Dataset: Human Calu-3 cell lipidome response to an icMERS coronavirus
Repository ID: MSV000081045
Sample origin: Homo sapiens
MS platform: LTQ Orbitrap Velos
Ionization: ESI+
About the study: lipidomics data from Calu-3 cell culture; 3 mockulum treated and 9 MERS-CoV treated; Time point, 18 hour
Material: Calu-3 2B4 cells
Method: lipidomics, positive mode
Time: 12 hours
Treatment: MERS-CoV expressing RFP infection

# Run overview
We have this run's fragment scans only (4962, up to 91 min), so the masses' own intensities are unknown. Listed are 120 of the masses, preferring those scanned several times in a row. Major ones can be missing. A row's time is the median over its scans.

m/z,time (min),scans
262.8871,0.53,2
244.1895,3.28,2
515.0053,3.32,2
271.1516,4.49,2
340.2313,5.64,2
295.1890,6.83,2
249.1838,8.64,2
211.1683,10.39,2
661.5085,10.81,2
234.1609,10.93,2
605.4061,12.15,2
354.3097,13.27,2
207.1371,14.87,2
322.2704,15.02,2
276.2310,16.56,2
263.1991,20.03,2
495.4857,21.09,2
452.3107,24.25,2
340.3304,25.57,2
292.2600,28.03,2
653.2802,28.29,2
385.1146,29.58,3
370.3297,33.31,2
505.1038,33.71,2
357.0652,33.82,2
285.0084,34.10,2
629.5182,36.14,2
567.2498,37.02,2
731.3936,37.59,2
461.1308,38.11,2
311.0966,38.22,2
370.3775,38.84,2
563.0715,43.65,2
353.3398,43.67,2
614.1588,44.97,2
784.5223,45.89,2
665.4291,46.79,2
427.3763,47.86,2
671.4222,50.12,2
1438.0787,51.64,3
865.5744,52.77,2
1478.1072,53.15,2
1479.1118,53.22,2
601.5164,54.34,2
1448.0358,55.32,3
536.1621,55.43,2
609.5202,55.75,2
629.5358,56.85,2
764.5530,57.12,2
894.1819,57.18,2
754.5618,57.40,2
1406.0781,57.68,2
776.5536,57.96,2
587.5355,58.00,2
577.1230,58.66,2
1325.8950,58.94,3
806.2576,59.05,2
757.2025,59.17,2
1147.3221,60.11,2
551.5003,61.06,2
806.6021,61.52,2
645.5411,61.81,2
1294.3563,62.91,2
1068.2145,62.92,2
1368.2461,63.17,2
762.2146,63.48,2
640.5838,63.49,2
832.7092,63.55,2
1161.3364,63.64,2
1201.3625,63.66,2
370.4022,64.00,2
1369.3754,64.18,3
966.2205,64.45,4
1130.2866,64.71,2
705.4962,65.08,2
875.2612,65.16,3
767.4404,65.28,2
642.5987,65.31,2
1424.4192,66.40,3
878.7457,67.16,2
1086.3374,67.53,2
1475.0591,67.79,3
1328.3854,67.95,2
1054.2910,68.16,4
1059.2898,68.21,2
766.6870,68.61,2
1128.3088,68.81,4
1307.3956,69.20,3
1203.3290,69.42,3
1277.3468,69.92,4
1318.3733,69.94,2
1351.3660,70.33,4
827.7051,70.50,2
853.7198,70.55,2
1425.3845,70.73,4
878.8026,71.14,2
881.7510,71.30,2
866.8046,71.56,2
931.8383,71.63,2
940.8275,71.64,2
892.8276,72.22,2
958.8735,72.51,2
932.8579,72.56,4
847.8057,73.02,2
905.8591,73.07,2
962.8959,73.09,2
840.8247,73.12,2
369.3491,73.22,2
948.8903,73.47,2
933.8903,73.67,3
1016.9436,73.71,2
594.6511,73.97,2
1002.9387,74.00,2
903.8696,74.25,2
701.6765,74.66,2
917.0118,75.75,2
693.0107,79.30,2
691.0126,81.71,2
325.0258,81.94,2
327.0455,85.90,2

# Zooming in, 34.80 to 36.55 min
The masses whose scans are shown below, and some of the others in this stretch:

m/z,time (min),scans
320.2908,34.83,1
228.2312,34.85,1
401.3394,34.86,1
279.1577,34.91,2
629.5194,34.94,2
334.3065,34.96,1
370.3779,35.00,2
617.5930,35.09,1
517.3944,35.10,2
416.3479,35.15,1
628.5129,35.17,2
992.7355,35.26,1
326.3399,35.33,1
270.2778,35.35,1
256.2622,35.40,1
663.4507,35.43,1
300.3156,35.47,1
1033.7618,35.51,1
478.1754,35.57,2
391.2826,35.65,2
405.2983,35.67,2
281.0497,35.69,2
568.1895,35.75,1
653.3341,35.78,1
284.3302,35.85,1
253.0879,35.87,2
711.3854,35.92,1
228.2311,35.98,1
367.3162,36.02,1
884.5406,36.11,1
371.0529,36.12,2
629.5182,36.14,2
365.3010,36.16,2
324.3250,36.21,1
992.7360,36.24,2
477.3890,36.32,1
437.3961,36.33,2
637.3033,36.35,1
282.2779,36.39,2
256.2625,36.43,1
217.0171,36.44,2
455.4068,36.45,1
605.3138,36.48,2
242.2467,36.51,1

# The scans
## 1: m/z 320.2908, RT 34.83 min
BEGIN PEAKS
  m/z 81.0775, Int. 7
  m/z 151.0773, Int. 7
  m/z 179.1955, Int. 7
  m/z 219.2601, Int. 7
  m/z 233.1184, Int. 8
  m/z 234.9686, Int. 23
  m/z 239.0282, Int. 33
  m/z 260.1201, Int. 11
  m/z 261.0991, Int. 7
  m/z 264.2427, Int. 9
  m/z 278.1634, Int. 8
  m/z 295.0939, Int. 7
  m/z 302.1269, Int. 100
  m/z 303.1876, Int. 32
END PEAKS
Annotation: Tentative composition C19H39NNaO+. This ion alone may not settle the call. Some main peaks are unassigned, so the spectrum may be mixed.

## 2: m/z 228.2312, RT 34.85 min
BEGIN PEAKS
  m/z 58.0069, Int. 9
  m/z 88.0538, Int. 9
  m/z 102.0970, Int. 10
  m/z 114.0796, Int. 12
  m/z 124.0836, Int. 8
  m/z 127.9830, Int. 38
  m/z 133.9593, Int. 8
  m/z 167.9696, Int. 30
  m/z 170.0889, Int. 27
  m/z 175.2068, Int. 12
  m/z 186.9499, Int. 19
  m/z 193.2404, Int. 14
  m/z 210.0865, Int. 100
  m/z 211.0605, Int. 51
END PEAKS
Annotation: Tentative composition C14H30NO+. Some main peaks are unassigned, so the spectrum may be mixed.

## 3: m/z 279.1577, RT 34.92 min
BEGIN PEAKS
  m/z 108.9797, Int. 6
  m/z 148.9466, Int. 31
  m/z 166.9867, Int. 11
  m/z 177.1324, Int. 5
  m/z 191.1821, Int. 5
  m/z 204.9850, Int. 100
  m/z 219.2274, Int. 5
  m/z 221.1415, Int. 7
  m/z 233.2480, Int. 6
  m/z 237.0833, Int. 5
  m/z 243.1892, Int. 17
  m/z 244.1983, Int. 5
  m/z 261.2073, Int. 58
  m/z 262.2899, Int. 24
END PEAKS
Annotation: The ion is C16H23O4+. A better scan would help confirm this. Some main peaks are unassigned, so the spectrum may be mixed.

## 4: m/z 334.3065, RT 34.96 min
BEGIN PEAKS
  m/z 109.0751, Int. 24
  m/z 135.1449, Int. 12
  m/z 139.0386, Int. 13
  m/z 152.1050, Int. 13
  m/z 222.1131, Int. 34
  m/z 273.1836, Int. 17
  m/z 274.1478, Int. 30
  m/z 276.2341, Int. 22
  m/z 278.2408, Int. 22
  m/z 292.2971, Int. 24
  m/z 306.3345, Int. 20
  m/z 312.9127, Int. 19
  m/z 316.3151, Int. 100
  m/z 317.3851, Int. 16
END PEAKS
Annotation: Neutral losses: C2H2O to 292.2971.

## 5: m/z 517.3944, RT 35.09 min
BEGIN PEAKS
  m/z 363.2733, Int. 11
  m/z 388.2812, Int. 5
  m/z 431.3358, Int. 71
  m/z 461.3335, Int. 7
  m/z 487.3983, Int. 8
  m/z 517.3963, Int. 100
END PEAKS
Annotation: Formula candidates: C26H53N4O6+, score 0.35; C29H54N2NaO4+, score 0.14.

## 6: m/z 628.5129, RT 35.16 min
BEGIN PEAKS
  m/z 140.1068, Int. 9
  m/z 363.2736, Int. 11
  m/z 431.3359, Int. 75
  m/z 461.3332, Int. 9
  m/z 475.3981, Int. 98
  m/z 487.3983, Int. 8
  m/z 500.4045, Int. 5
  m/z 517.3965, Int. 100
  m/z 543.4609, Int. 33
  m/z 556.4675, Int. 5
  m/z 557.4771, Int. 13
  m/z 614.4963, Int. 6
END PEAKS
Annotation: Likely inorganic or metal-containing ion. A better scan would help confirm this. Confidence 0.68.

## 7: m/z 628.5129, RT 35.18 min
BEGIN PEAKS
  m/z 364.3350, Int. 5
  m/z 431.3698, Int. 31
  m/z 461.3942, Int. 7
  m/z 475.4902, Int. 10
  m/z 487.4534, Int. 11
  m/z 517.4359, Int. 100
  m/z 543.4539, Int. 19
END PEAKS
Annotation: Likely inorganic or metal-containing ion. A better scan would help confirm this. Confidence 0.73.

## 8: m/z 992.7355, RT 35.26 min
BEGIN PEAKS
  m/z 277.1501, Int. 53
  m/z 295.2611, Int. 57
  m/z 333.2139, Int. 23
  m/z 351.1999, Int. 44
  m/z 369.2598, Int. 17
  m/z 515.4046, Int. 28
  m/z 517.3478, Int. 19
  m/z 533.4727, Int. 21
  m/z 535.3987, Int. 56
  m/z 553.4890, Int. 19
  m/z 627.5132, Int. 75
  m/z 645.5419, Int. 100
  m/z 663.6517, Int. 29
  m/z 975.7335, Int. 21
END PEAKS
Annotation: Tentative composition C57H102NO12+. A better scan would help confirm this.

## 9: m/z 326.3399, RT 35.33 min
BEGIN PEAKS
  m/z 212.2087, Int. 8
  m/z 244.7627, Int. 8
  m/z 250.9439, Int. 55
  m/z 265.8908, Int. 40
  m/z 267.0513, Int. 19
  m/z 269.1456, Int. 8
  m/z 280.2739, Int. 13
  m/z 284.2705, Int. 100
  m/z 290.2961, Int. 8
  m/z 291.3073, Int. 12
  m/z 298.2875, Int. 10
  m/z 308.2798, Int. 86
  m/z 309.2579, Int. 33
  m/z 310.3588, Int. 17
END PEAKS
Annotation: The ion is C21H44NO+. A better scan would help confirm this.

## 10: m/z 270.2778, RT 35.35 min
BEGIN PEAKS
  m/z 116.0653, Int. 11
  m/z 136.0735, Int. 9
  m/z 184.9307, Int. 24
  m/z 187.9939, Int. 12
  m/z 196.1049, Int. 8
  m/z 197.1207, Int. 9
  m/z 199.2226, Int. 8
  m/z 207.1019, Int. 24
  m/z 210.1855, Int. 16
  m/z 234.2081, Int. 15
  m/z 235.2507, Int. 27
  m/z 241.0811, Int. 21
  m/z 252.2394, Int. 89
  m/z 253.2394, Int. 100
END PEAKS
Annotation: Tentative composition C17H36NO+. Some main peaks are unassigned, so the spectrum may be mixed.

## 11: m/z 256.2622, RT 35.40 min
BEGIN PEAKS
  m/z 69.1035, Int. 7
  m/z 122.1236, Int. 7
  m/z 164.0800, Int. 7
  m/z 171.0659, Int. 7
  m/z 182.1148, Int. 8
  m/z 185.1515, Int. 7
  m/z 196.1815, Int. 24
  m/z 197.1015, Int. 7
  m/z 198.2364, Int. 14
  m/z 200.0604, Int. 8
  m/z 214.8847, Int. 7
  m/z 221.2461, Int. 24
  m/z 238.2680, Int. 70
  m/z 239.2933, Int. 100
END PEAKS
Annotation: Tentative composition C16H34NO+. Some main peaks are unassigned, so the spectrum may be mixed.

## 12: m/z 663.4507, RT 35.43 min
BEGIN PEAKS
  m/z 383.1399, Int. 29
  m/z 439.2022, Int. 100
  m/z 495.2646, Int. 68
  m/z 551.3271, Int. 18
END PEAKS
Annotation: [M+H]+ of C42H63O4P; probably Tris(2,4-di-tert-butylphenyl)phosphate, CC(C)(C)c1ccc(OP(=O)(Oc2ccc(C(C)(C)C)cc2C(C)(C)C)Oc2ccc(C(C)(C)C)cc2C(C)(C)C)c(C(C)(C)C)c1 or a near isomer. Confidence 0.83. Likely class: Organic phosphoric acids and derivatives.
Peak assignments: 383.1399 C22H24O4P+; 439.2022 C26H32O4P+; 495.2646 C30H40O4P+; 551.3271 C34H48O4P+
Structure candidates for C42H63O4P [M+H]+, most likely first: Tris(2,4-di-tert-butylphenyl)phosphate, CC(C)(C)c1ccc(OP(=O)(Oc2ccc(C(C)(C)C)cc2C(C)(C)C)Oc2ccc(C(C)(C)C)cc2C(C)(C)C)c(C(C)(C)C)c1 (43%); tris(3,5-ditert-butylphenyl) phosphate, CC(C)(C)c1cc(OP(=O)(Oc2cc(C(C)(C)C)cc(C(C)(C)C)c2)Oc2cc(C(C)(C)C)cc(C(C)(C)C)c2)cc(C(C)(C)C)c1 (3%); something else (54%)

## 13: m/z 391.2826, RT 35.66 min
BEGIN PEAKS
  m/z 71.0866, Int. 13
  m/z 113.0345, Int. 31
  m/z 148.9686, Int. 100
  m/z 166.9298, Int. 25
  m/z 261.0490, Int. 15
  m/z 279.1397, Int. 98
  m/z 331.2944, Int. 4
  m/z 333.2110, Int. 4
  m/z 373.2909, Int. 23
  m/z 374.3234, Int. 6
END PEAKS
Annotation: Tentative composition C24H39O4+. A better scan would help confirm this. Some main peaks are unassigned, so the spectrum may be mixed.

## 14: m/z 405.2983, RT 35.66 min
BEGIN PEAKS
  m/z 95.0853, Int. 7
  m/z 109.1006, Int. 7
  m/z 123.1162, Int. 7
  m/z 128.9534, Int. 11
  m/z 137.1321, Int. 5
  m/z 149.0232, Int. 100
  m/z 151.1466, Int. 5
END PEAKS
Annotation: Tentative composition C25H41O4+. Confidence 0.69. Likely class: Benzene and substituted derivatives.
Peak assignments: 95.0853 C7H11+; 109.1006 C8H13+; 123.1162 C9H15+; 137.1321 C10H17+; 149.0232 C8H5O3+

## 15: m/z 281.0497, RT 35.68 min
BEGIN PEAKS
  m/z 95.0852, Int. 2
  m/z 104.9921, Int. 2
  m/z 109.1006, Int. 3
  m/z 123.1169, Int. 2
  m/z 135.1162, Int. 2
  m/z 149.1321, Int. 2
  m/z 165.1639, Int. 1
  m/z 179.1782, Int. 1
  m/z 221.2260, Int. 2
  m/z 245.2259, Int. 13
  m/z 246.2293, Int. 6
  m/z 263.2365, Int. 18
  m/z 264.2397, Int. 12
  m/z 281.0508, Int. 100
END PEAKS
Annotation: No annotation.

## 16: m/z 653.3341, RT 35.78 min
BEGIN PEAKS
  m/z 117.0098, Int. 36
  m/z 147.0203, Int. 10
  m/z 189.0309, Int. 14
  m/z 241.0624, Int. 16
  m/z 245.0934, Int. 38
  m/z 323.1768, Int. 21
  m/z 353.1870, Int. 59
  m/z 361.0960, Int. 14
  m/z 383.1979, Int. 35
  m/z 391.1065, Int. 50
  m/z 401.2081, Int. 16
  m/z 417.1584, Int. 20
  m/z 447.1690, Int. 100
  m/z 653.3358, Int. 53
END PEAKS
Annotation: Tentative composition C34H55O8P2+. Confidence 0.57.
Peak assignments: 147.0203 C5H8O3P+; 189.0309 C7H10O4P+; 241.0624 C11H14O4P+; 245.0934 C11H18O4P+; 323.1768 C18H28O3P+; 353.1870 C19H30O4P+; 361.0960 C15H23O6P2+; 383.1979 C20H32O5P+; 391.1065 C16H25O7P2+; 417.1584 C19H31O6P2+; 447.1690 C20H33O7P2+; 653.3358 precursor

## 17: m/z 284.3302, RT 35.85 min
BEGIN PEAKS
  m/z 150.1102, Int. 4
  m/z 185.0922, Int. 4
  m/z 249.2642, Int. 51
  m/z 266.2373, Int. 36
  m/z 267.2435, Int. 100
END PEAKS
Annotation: Tentative composition C19H42N+. A better scan would help confirm this. Some main peaks are unassigned, so the spectrum may be mixed.

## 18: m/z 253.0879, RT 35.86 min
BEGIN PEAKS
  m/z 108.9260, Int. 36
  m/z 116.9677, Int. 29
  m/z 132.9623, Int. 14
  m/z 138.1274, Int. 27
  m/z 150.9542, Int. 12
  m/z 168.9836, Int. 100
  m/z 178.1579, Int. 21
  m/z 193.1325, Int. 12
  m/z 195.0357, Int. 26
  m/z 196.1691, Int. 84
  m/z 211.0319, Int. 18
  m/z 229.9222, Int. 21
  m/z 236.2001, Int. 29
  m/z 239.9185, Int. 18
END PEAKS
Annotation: No annotation.

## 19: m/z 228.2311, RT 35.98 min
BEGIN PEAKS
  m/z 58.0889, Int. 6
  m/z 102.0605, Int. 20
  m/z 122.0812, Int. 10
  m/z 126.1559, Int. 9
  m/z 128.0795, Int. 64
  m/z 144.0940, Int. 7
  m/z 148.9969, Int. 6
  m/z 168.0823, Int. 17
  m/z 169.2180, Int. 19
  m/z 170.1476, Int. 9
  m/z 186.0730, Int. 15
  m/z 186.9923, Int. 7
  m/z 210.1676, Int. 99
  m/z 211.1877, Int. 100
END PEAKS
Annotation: Tentative composition C14H30NO+. A better scan would help confirm this. Some main peaks are unassigned, so the spectrum may be mixed.

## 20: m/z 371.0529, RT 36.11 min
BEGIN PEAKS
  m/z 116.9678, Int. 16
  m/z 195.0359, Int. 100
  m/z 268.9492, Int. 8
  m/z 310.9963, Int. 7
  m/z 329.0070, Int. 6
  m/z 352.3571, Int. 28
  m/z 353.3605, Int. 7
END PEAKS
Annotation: Likely metal adduct ion. Confidence 0.78.

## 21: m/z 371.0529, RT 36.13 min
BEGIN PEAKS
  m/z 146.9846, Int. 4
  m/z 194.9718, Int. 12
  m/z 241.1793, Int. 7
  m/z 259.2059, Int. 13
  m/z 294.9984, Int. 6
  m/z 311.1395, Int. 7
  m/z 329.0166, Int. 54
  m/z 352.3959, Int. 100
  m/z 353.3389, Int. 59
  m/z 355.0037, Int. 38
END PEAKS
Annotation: Likely metal adduct ion. A better scan would help confirm this. Confidence 0.76.

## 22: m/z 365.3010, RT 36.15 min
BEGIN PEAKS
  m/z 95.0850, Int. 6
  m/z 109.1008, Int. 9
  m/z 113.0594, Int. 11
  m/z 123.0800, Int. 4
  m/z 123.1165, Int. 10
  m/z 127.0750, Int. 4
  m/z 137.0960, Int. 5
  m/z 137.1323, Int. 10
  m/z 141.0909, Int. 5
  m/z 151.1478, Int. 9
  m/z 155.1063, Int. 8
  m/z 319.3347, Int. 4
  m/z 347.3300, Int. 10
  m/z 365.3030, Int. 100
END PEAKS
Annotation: Tentative composition C21H42NaO3+. This ion alone may not settle the call. Confidence 0.62.
Peak assignments: 95.0850 C7H11+; 109.1008 C8H13+; 113.0594 C6H9O2+; 123.0800 C8H11O+; 123.1165 C9H15+; 127.0750 C7H11O2+; 137.0960 C9H13O+; 137.1323 C10H17+; 141.0909 C8H13O2+; 151.1478 C11H19+; 155.1063 C9H15O2+; 365.3030 precursor

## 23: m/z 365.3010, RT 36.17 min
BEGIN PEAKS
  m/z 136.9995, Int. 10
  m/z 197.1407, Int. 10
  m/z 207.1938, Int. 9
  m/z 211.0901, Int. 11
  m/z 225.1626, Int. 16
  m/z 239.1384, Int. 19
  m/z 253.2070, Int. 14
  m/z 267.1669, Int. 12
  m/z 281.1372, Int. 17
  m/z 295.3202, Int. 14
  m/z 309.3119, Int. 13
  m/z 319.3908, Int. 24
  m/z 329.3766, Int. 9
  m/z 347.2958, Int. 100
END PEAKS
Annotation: Tentative composition C21H42NaO3+. This ion alone may not settle the call.

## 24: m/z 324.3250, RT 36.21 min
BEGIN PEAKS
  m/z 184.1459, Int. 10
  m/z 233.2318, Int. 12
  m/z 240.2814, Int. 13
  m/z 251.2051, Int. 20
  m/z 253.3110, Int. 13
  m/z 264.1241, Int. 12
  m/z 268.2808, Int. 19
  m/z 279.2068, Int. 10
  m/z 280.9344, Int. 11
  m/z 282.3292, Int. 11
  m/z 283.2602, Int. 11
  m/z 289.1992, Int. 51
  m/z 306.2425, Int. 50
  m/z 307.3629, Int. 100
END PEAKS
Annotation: The ion is C21H42NO+. A better scan would help confirm this. Some main peaks are unassigned, so the spectrum may be mixed.

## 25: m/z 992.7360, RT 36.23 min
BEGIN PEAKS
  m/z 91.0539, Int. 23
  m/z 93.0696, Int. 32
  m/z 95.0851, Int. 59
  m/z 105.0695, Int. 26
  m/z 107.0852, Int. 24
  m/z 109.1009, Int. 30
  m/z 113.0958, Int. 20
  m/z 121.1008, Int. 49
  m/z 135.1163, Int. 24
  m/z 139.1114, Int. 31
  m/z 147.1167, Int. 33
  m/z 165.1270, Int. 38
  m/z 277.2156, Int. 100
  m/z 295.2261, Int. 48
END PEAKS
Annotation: Tentative composition C57H102NO12+.
Peak assignments: 91.0539 C7H7+; 93.0696 C7H9+; 95.0851 C7H11+; 105.0695 C8H9+; 107.0852 C8H11+; 109.1009 C8H13+; 113.0958 C7H13O+; 121.1008 C9H13+; 135.1163 C10H15+; 139.1114 C9H15O+; 147.1167 C11H15+; 165.1270 C11H17O+; 277.2156 C18H29O2+; 295.2261 C18H31O3+

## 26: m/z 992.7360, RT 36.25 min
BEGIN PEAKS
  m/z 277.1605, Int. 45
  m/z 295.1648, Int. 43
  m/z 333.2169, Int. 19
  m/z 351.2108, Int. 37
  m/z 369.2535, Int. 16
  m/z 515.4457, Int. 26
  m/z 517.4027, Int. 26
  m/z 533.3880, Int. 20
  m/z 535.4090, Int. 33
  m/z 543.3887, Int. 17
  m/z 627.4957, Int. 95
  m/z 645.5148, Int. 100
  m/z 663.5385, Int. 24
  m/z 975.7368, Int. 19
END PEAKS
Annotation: Tentative composition C57H102NO12+. A better scan would help confirm this. Confidence 0.72.
Peak assignments: 351.2108 C27H27+; 515.4457 C34H59O3+; 517.4027 C36H53O2+; 627.4957 C40H67O5+; 663.5385 C37H75O9+; 975.7368 C57H101NO11+•

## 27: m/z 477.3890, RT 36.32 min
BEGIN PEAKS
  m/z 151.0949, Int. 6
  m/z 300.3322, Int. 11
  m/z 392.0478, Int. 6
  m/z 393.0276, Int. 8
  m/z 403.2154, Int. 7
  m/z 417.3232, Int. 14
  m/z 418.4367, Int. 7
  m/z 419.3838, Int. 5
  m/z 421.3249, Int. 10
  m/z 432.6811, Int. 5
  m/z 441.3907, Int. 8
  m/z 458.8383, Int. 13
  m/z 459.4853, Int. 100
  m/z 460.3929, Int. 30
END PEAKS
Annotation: Tentative composition C28H54NaO4+. This ion alone may not settle the call.

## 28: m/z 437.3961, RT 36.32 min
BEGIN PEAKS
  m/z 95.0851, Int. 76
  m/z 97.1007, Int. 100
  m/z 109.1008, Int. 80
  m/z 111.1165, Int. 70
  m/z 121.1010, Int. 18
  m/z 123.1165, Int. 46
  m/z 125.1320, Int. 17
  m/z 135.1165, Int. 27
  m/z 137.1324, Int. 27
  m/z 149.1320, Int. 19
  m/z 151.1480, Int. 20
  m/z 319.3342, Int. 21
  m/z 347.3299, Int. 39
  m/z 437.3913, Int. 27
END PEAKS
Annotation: Tentative composition C28H53O3+. Confidence 0.72.
Peak assignments: 95.0851 C7H11+; 97.1007 C7H13+; 109.1008 C8H13+; 111.1165 C8H15+; 121.1010 C9H13+; 123.1165 C9H15+; 125.1320 C9H17+; 135.1165 C10H15+; 137.1324 C10H17+; 149.1320 C11H17+; 151.1480 C11H19+; 347.3299 C24H43O+ loss of C4H10O2

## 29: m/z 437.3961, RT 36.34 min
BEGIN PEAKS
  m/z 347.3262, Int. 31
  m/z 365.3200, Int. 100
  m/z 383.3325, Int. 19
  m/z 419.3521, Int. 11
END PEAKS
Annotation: Tentative composition C28H53O3+. A better scan would help confirm this. Some main peaks are unassigned, so the spectrum may be mixed.

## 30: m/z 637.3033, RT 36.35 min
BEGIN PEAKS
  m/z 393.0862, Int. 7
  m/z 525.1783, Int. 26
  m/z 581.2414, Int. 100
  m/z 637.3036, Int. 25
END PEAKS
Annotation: Tentatively CC(C)(C)c1ccc(OP2(=O)OCC3(CO2)COP(=O)(Oc2ccc(C(C)(C)C)cc2C(C)(C)C)OC3)c(C(C)(C)C)c1 (C33H50O8P2, [M+H]+). A better scan would help confirm this. Confidence 0.55.
Peak assignments: 393.0862 C15H23O8P2+; 525.1783 C25H35O8P2+; 581.2414 C29H43O8P2+ loss of C4H8; 637.3036 precursor
Structure candidates for C33H50O8P2 [M+H]+, most likely first: CC(C)(C)c1ccc(OP2(=O)OCC3(CO2)COP(=O)(Oc2ccc(C(C)(C)C)cc2C(C)(C)C)OC3)c(C(C)(C)C)c1 (55%); something else (45%)

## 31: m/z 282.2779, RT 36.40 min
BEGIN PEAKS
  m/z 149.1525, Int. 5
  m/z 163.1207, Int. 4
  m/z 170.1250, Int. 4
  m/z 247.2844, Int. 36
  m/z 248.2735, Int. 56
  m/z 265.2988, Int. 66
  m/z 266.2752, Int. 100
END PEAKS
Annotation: Tentative composition C18H36NO+. Some main peaks are unassigned, so the spectrum may be mixed.

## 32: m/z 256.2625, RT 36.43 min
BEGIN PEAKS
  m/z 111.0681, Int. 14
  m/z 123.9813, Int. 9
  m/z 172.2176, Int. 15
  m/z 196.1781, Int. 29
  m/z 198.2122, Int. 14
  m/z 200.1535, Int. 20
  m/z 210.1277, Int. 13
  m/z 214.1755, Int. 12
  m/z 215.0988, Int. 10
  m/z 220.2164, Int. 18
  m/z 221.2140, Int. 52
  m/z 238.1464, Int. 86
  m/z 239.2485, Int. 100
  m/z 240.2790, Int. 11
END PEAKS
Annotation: Tentative composition C16H34NO+. A better scan would help confirm this. Some main peaks are unassigned, so the spectrum may be mixed.

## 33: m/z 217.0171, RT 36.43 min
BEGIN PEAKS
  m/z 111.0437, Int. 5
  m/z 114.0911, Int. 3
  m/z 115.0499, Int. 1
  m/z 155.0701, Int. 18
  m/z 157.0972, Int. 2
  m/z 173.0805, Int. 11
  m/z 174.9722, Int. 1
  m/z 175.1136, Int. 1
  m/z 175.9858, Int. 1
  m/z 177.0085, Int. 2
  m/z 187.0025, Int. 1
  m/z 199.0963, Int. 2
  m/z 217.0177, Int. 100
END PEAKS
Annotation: Fragments with one fitting formula: 111.0437 C6H7O2+.

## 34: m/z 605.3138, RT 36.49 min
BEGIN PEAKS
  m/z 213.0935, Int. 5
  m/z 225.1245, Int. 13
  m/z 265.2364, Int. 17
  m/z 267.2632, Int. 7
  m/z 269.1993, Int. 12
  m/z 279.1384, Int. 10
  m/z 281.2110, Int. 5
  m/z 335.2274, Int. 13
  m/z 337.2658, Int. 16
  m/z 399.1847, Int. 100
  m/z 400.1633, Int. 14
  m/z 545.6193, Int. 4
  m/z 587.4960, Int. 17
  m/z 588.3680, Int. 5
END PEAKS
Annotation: Likely formula C33H50O6P2 ([M+H]+, ion C33H51O6P2+). A better scan would help confirm this. Confidence 0.72.
Peak assignments: 279.1384 C19H19O2+; 281.2110 C17H29O3+; 399.1847 C20H33O4P2+

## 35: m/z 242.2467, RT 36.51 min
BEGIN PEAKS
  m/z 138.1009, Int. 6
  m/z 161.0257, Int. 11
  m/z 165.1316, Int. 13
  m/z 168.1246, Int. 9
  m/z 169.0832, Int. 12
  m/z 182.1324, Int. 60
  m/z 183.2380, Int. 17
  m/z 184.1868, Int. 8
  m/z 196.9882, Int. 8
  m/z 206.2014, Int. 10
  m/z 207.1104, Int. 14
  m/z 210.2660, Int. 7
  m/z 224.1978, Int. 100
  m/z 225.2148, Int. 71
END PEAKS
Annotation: Tentative composition C15H32NO+. A better scan would help confirm this. Some main peaks are unassigned, so the spectrum may be mixed.

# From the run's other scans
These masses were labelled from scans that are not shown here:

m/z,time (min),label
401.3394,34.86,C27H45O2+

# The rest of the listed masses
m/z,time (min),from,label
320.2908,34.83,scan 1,tentatively C19H39NNaO+ (the spectrum may be mixed)
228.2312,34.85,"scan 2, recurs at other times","tentatively C14H30NO+ (the spectrum may be mixed) (perhaps background, or a peak's tail)"
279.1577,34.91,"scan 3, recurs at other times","probably C16H23O4+ (the spectrum may be mixed) (perhaps background, or a peak's tail)"
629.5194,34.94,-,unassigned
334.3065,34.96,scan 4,unassigned
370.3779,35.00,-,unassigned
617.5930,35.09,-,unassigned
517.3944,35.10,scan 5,unassigned
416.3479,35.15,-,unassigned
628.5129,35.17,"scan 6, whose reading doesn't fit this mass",unassigned
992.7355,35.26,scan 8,tentatively C57H102NO12+
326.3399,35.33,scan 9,probably C21H44NO+
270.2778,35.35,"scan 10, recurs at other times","tentatively C17H36NO+ (the spectrum may be mixed) (perhaps background, or a peak's tail)"
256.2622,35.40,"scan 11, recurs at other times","tentatively C16H34NO+ (the spectrum may be mixed) (perhaps background, or a peak's tail)"
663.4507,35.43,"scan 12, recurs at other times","likely Tris(2,4-di-tert-butylphenyl)phosphate or an isomer, C42H63O4P [M+H]+, usually a lab contaminant (perhaps background, or a peak's tail)"
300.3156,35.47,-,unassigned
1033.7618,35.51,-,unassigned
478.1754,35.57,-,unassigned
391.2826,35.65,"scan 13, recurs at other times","tentatively C24H39O4+ (the spectrum may be mixed) (perhaps background, or a peak's tail)"
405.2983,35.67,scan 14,tentatively C25H41O4+
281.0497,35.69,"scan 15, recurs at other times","unassigned (perhaps background, or a peak's tail)"
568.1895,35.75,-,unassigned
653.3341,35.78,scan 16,tentatively C34H55O8P2+
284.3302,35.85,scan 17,tentatively C19H42N+ (the spectrum may be mixed)
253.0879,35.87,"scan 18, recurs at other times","unassigned (perhaps background, or a peak's tail)"
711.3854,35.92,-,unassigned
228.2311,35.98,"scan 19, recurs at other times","tentatively C14H30NO+ (the spectrum may be mixed) (perhaps background, or a peak's tail)"
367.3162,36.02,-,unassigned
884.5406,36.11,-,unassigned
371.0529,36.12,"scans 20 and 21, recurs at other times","probably a metal adduct ion (perhaps background, or a peak's tail)"
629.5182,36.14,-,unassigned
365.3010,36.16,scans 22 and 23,tentatively C21H42NaO3+
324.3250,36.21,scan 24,probably C21H42NO+ (the spectrum may be mixed)
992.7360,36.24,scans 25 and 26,tentatively C57H102NO12+
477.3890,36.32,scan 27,tentatively C28H54NaO4+
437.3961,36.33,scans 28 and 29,tentatively C28H53O3+
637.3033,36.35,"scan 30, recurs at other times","tentatively CC(C)(C)c1ccc(OP2(=O)OCC3(CO2)COP(=O)(Oc2ccc(C(C)(C)C)cc2C(C)(C)C)OC3)c(C(C)(C)C)c1, C33H50O8P2 [M+H]+, usually a lab contaminant (perhaps background, or a peak's tail)"
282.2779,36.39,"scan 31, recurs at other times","tentatively C18H36NO+ (the spectrum may be mixed) (perhaps background, or a peak's tail)"
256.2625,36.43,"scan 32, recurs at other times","tentatively C16H34NO+ (the spectrum may be mixed) (perhaps background, or a peak's tail)"
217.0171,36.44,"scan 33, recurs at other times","unassigned (perhaps background, or a peak's tail)"
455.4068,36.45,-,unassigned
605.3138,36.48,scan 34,probably C33H50O6P2 [M+H]+
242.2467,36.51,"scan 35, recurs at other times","tentatively C15H32NO+ (the spectrum may be mixed) (perhaps background, or a peak's tail)"